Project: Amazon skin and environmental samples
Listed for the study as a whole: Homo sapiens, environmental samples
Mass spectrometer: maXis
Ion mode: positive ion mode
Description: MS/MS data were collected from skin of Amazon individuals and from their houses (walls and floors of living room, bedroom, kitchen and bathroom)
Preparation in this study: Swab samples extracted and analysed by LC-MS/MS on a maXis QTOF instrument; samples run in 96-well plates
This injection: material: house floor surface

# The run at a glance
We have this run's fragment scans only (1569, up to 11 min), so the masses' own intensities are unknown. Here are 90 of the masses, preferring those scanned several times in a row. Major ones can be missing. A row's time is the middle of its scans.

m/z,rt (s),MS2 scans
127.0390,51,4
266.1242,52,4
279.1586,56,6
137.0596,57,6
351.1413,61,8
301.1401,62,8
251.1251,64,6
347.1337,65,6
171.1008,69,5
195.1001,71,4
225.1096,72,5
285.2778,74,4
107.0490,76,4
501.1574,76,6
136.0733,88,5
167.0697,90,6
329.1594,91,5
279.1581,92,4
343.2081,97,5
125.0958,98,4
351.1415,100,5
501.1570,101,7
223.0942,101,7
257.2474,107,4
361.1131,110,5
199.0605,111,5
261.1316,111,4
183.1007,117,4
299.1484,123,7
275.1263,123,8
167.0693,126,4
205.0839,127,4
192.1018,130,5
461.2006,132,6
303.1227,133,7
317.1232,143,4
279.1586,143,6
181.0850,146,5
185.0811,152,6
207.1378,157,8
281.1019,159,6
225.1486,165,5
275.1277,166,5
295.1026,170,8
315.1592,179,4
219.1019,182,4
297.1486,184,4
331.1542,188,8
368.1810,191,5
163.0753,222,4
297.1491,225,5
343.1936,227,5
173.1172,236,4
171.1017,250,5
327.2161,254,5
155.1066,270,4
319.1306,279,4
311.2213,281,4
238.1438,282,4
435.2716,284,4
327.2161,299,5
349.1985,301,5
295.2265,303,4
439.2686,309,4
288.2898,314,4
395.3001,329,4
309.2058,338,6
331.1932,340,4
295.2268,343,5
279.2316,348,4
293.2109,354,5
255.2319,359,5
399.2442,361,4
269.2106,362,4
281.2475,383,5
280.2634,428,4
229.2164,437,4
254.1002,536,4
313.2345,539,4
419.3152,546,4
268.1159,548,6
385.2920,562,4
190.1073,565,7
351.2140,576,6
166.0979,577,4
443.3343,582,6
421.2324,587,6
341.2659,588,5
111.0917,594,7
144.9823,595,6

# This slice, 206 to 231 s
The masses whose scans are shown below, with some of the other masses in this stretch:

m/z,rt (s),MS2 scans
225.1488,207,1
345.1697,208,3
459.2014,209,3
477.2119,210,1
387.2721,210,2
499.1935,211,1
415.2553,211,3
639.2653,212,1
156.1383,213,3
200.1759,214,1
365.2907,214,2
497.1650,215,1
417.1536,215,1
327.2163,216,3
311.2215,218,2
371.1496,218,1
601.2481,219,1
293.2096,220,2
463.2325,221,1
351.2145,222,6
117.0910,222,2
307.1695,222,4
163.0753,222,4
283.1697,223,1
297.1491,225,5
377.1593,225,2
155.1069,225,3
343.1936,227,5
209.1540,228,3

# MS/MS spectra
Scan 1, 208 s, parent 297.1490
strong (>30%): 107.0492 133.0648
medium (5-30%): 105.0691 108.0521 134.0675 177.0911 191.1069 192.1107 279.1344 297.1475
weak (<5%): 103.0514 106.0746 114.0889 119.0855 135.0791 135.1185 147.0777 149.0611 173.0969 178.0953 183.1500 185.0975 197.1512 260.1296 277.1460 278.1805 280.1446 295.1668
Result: The ion is C19H21O3+. Confidence 1.00.
Peak assignments: 105.0691: C8H9+; 107.0492: C7H7O+; 133.0648: C9H9O+; 177.0911: C11H13O2+; 191.1069: C12H15O2+; 297.1475: C19H21O3+ precursor

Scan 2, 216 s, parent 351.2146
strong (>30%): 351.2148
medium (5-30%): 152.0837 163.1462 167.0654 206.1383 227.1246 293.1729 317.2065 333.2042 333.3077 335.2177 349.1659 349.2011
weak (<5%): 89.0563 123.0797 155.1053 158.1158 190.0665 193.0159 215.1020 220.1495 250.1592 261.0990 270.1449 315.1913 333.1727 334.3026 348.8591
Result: Best ion formula, uncertain: C20H31O5+. This scan alone may not settle the call.

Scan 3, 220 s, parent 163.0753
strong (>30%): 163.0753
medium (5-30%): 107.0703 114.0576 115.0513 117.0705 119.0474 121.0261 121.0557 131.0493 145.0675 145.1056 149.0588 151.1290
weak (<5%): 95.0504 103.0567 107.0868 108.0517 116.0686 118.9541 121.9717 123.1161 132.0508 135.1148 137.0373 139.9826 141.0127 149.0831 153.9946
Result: Likely formula C10H10O2 ([M+H]+, ion C10H11O2+).

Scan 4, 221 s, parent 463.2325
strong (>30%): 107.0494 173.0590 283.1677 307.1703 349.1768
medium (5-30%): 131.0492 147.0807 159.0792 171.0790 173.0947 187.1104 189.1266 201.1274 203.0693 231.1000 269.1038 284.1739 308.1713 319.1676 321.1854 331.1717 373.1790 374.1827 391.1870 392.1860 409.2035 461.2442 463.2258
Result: Likely formula C25H34O8 ([M+H]+, ion C25H35O8+). Confidence 0.95.
Peak assignments: 107.0494: C7H7O+; 131.0492: C9H7O+; 147.0807: C10H11O+; 173.0590: C11H9O2+; 189.1266: C13H17O+; 201.1274: C14H17O+; 203.0693: C12H11O3+; 269.1038: C13H17O6+; 283.1677: C19H23O2+; 319.1676: C22H23O2+; 321.1854: C22H25O2+; 373.1790: C25H25O3+; 409.2035: C25H29O5+ loss of 3 H2O
Possible structures for C25H34O8 [M+H]+ (probability): OCC1OC(OC(CCCCc2ccc(O)cc2)CCc2ccc(O)cc2)C(O)C(O)C1O, p=10%; other, p=90%

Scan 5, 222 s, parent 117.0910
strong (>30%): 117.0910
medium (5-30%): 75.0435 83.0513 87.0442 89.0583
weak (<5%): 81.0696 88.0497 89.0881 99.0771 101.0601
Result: The ion is C6H13O2+. This scan alone may not settle the call.

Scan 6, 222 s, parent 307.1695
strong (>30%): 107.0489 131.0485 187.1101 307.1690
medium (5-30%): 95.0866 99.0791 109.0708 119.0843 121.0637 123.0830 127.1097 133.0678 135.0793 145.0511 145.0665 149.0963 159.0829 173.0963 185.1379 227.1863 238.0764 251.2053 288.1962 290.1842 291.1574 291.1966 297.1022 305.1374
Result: Best ion formula, uncertain: C21H23O2+.

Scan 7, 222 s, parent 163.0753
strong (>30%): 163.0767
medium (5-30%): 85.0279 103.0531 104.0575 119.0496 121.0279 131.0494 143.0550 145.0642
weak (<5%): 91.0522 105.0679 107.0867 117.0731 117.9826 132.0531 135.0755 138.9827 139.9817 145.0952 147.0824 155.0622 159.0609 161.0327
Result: Likely formula C10H10O2 ([M+H]+, ion C10H11O2+).

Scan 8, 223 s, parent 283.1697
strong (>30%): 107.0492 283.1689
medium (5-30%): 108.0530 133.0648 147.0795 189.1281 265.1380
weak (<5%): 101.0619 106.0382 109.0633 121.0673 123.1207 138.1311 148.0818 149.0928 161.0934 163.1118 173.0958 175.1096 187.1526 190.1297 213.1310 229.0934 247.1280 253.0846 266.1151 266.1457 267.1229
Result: The ion is C19H23O2+. Confidence 1.00.
Peak assignments: 107.0492: C7H7O+; 133.0648: C9H9O+; 147.0795: C10H11O+; 173.0958: C12H13O+; 189.1281: C13H17O+ loss of C6H6O; 283.1689: C19H23O2+ precursor
Possible structures for C19H24O3 [M+H-H2O]+ (probability): Centrolobol, Oc1ccc(CCCCC(O)CCc2ccc(O)cc2)cc1, p=10%; other, p=90%

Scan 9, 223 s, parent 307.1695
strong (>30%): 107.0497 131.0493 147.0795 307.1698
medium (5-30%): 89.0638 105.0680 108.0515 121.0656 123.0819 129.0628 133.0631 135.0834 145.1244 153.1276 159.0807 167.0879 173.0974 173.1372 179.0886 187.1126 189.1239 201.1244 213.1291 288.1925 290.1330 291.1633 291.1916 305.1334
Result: Fragments with one fitting formula: 121.0656 C8H9O+, 107.0497 C7H7O+.

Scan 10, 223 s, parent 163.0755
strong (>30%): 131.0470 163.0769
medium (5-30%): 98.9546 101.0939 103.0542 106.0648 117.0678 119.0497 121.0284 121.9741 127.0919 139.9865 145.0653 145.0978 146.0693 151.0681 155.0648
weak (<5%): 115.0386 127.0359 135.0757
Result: Neutral losses: H2O to 145.0653, C3H6 to 121.0284, C2H4O2 to 103.0542. Fragments with one fitting formula: 106.0648 C7H8N+, 103.0542 C8H7+.

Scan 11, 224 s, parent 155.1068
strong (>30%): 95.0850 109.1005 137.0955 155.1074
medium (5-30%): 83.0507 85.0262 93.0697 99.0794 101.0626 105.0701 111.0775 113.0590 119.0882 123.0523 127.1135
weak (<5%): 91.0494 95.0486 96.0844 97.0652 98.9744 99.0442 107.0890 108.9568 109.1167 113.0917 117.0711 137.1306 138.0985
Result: Likely formula C9H14O2 ([M+H]+, ion C9H15O2+). Confidence 0.89.
Peak assignments: 93.0697: C7H9+ loss of C2H6O2; 95.0486: C6H7O+ loss of C3H8O; 95.0850: C7H11+ loss of C2H4O2; 97.0652: C6H9O+ loss of C3H6O; 99.0442: C5H7O2+ loss of C4H8; 99.0794: C6H11O+ loss of C3H4O; 105.0701: C8H9+; 109.1005: C8H13+ loss of CH2O2; 113.0590: C6H9O2+ loss of C3H6; 137.0955: C9H13O+ loss of H2O; 155.1074: C9H15O2+ precursor
Possible structures for C9H14O2 [M+H]+ (probability): 5-pent-1-enyloxolan-2-one, CCCC=CC1CCC(=O)O1, p=14%; 5-(3-methylbut-1-enyl)oxolan-2-one, CC(C)C=CC1CCC(=O)O1, p=4%; other, p=82%

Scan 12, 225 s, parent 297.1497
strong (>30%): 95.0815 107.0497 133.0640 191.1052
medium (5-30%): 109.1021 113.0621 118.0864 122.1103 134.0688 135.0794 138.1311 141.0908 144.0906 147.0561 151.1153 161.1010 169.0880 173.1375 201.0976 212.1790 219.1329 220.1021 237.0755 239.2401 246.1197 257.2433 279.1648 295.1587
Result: Best ion formula, uncertain: C19H21O3+. Some main peaks are unassigned, so the spectrum may be mixed.

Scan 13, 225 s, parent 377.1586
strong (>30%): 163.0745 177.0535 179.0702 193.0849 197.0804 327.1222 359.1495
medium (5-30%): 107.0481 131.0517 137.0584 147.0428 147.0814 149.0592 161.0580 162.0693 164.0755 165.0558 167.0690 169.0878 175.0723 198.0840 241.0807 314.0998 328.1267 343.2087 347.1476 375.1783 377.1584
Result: Likely formula C20H24O7 ([M+H]+, ion C20H25O7+). Confidence 0.78.
Peak assignments: 107.0481: C7H7O+; 147.0814: C10H11O+; 149.0592: C9H9O2+; 163.0745: C10H11O2+; 177.0535: C10H9O3+; 179.0702: C10H11O3+; 193.0849: C11H13O3+; 197.0804: C10H13O4+; 327.1222: C19H19O5+; 347.1476: C19H23O6+ loss of CH2O; 359.1495: C20H23O6+ loss of H2O; 377.1584: C20H25O7+ precursor

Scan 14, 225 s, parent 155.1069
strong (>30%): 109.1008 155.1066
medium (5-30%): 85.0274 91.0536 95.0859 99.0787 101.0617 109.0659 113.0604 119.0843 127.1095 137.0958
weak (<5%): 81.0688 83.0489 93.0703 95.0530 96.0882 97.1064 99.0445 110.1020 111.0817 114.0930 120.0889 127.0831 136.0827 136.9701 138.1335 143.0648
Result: Likely formula C9H14O2 ([M+H]+, ion C9H15O2+). Confidence 0.89.
Peak assignments: 81.0688: C6H9+ loss of C3H6O2; 83.0489: C5H7O+ loss of C4H8O; 85.0274: C4H5O2+ loss of C5H10; 91.0536: C7H7+; 93.0703: C7H9+ loss of C2H6O2; 95.0859: C7H11+ loss of C2H4O2; 99.0445: C5H7O2+ loss of C4H8; 109.1008: C8H13+ loss of CH2O2; 113.0604: C6H9O2+ loss of C3H6; 137.0958: C9H13O+ loss of H2O; 155.1066: C9H15O2+ precursor
Possible structures for C9H14O2 [M+H]+ (probability): 5-pent-1-enyloxolan-2-one, CCCC=CC1CCC(=O)O1, p=14%; 5-(3-methylbut-1-enyl)oxolan-2-one, CC(C)C=CC1CCC(=O)O1, p=4%; other, p=82%

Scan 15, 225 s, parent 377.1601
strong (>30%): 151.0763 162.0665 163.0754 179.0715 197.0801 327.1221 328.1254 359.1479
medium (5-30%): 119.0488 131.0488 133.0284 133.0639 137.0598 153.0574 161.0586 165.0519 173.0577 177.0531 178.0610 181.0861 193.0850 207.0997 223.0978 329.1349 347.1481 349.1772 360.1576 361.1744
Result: The ion is C20H25O7+. Confidence 0.99.
Peak assignments: 119.0488: C8H7O+; 131.0488: C9H7O+; 133.0284: C8H5O2+; 133.0639: C9H9O+; 137.0598: C8H9O2+; 151.0763: C9H11O2+; 162.0665: C10H10O2+•; 163.0754: C10H11O2+; 179.0715: C10H11O3+; 181.0861: C10H13O3+; 193.0850: C11H13O3+; 197.0801: C10H13O4+; 223.0978: C12H15O4+; 327.1221: C19H19O5+; 347.1481: C19H23O6+ loss of CH2O; 359.1479: C20H23O6+ loss of H2O; 360.1576: C20H24O6+•

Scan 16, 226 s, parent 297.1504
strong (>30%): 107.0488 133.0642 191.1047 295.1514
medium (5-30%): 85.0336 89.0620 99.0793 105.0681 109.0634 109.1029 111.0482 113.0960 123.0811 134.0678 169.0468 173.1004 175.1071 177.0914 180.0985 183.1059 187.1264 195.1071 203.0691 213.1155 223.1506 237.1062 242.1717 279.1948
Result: The ion is C19H21O3+. This scan alone may not settle the call. Some main peaks are unassigned, so the spectrum may be mixed.

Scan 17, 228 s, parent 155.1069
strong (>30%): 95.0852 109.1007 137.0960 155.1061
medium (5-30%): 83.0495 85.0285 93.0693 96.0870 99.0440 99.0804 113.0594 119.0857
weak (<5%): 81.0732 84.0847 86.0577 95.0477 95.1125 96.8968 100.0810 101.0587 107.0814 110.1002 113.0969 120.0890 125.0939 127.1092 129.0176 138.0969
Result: The ion is C9H15O2+. Confidence 1.00.
Peak assignments: 83.0495: C5H7O+ loss of C4H8O; 85.0285: C4H5O2+ loss of C5H10; 93.0693: C7H9+ loss of C2H6O2; 95.0852: C7H11+ loss of C2H4O2; 99.0440: C5H7O2+ loss of C4H8; 99.0804: C6H11O+ loss of C3H4O; 101.0587: C5H9O2+ loss of C4H6; 109.1007: C8H13+ loss of CH2O2; 113.0594: C6H9O2+ loss of C3H6; 113.0969: C7H13O+ loss of C2H2O; 119.0857: C9H11+ loss of 2 H2O; 137.0960: C9H13O+ loss of H2O; 155.1061: C9H15O2+ precursor

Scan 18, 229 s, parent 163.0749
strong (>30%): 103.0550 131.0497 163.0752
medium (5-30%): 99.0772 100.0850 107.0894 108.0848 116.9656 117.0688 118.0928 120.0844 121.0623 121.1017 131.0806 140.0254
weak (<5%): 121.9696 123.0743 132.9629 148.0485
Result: The ion is C10H11O2+. Confidence 0.92.
Peak assignments: 103.0550: C8H7+ loss of C2H4O2; 117.0688: C9H9+ loss of CH2O2; 131.0497: C9H7O+ loss of CH4O; 163.0752: C10H11O2+ precursor
Possible structures for C10H10O2 [M+H]+ (probability): 1-methoxy-3-methylidene-1H-2-benzofuran, C=C1OC(OC)c2ccccc21, p=14%; Methylcinnamate, COC(=O)C=Cc1ccccc1, p=10%; 2-Methoxy-4-allylidene-2,5-cyclohexadiene-1-one, C=CC=C1C=CC(=O)C(OC)=C1, p=7%; other, p=69%

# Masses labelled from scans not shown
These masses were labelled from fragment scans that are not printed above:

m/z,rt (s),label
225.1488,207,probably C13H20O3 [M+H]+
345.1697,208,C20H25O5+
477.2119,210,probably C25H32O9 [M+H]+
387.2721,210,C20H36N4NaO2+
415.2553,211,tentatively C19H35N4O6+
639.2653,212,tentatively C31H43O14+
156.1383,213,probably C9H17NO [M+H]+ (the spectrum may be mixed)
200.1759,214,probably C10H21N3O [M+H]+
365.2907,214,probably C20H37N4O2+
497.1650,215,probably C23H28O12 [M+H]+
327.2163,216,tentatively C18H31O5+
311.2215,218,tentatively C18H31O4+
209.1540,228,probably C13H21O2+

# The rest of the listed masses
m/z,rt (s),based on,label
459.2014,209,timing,probably [M+H-H2O]+ of the molecule that gives 477.2119 (C25H32O9)
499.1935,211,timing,probably [M+Na]+ of the molecule that gives 477.2119 (C25H32O9)
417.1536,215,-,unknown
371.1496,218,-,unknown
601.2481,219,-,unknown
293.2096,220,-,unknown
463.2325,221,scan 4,probably C25H34O8 [M+H]+
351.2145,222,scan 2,tentatively C20H31O5+
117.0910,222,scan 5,probably C6H13O2+
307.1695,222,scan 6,tentatively C21H23O2+
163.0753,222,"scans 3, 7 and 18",probably C10H10O2 [M+H]+
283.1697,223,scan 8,C19H23O2+
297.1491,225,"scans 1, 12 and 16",C19H21O3+
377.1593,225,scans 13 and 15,probably C20H24O7 [M+H]+
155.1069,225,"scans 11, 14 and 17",probably C9H14O2 [M+H]+
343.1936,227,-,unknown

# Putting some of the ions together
- At 210 s, 3 masses probably come from one molecule, C25H32O9: 477.2119 [M+H]+, 499.1935 [M+Na]+ and 459.2014 [M+H-H2O]+.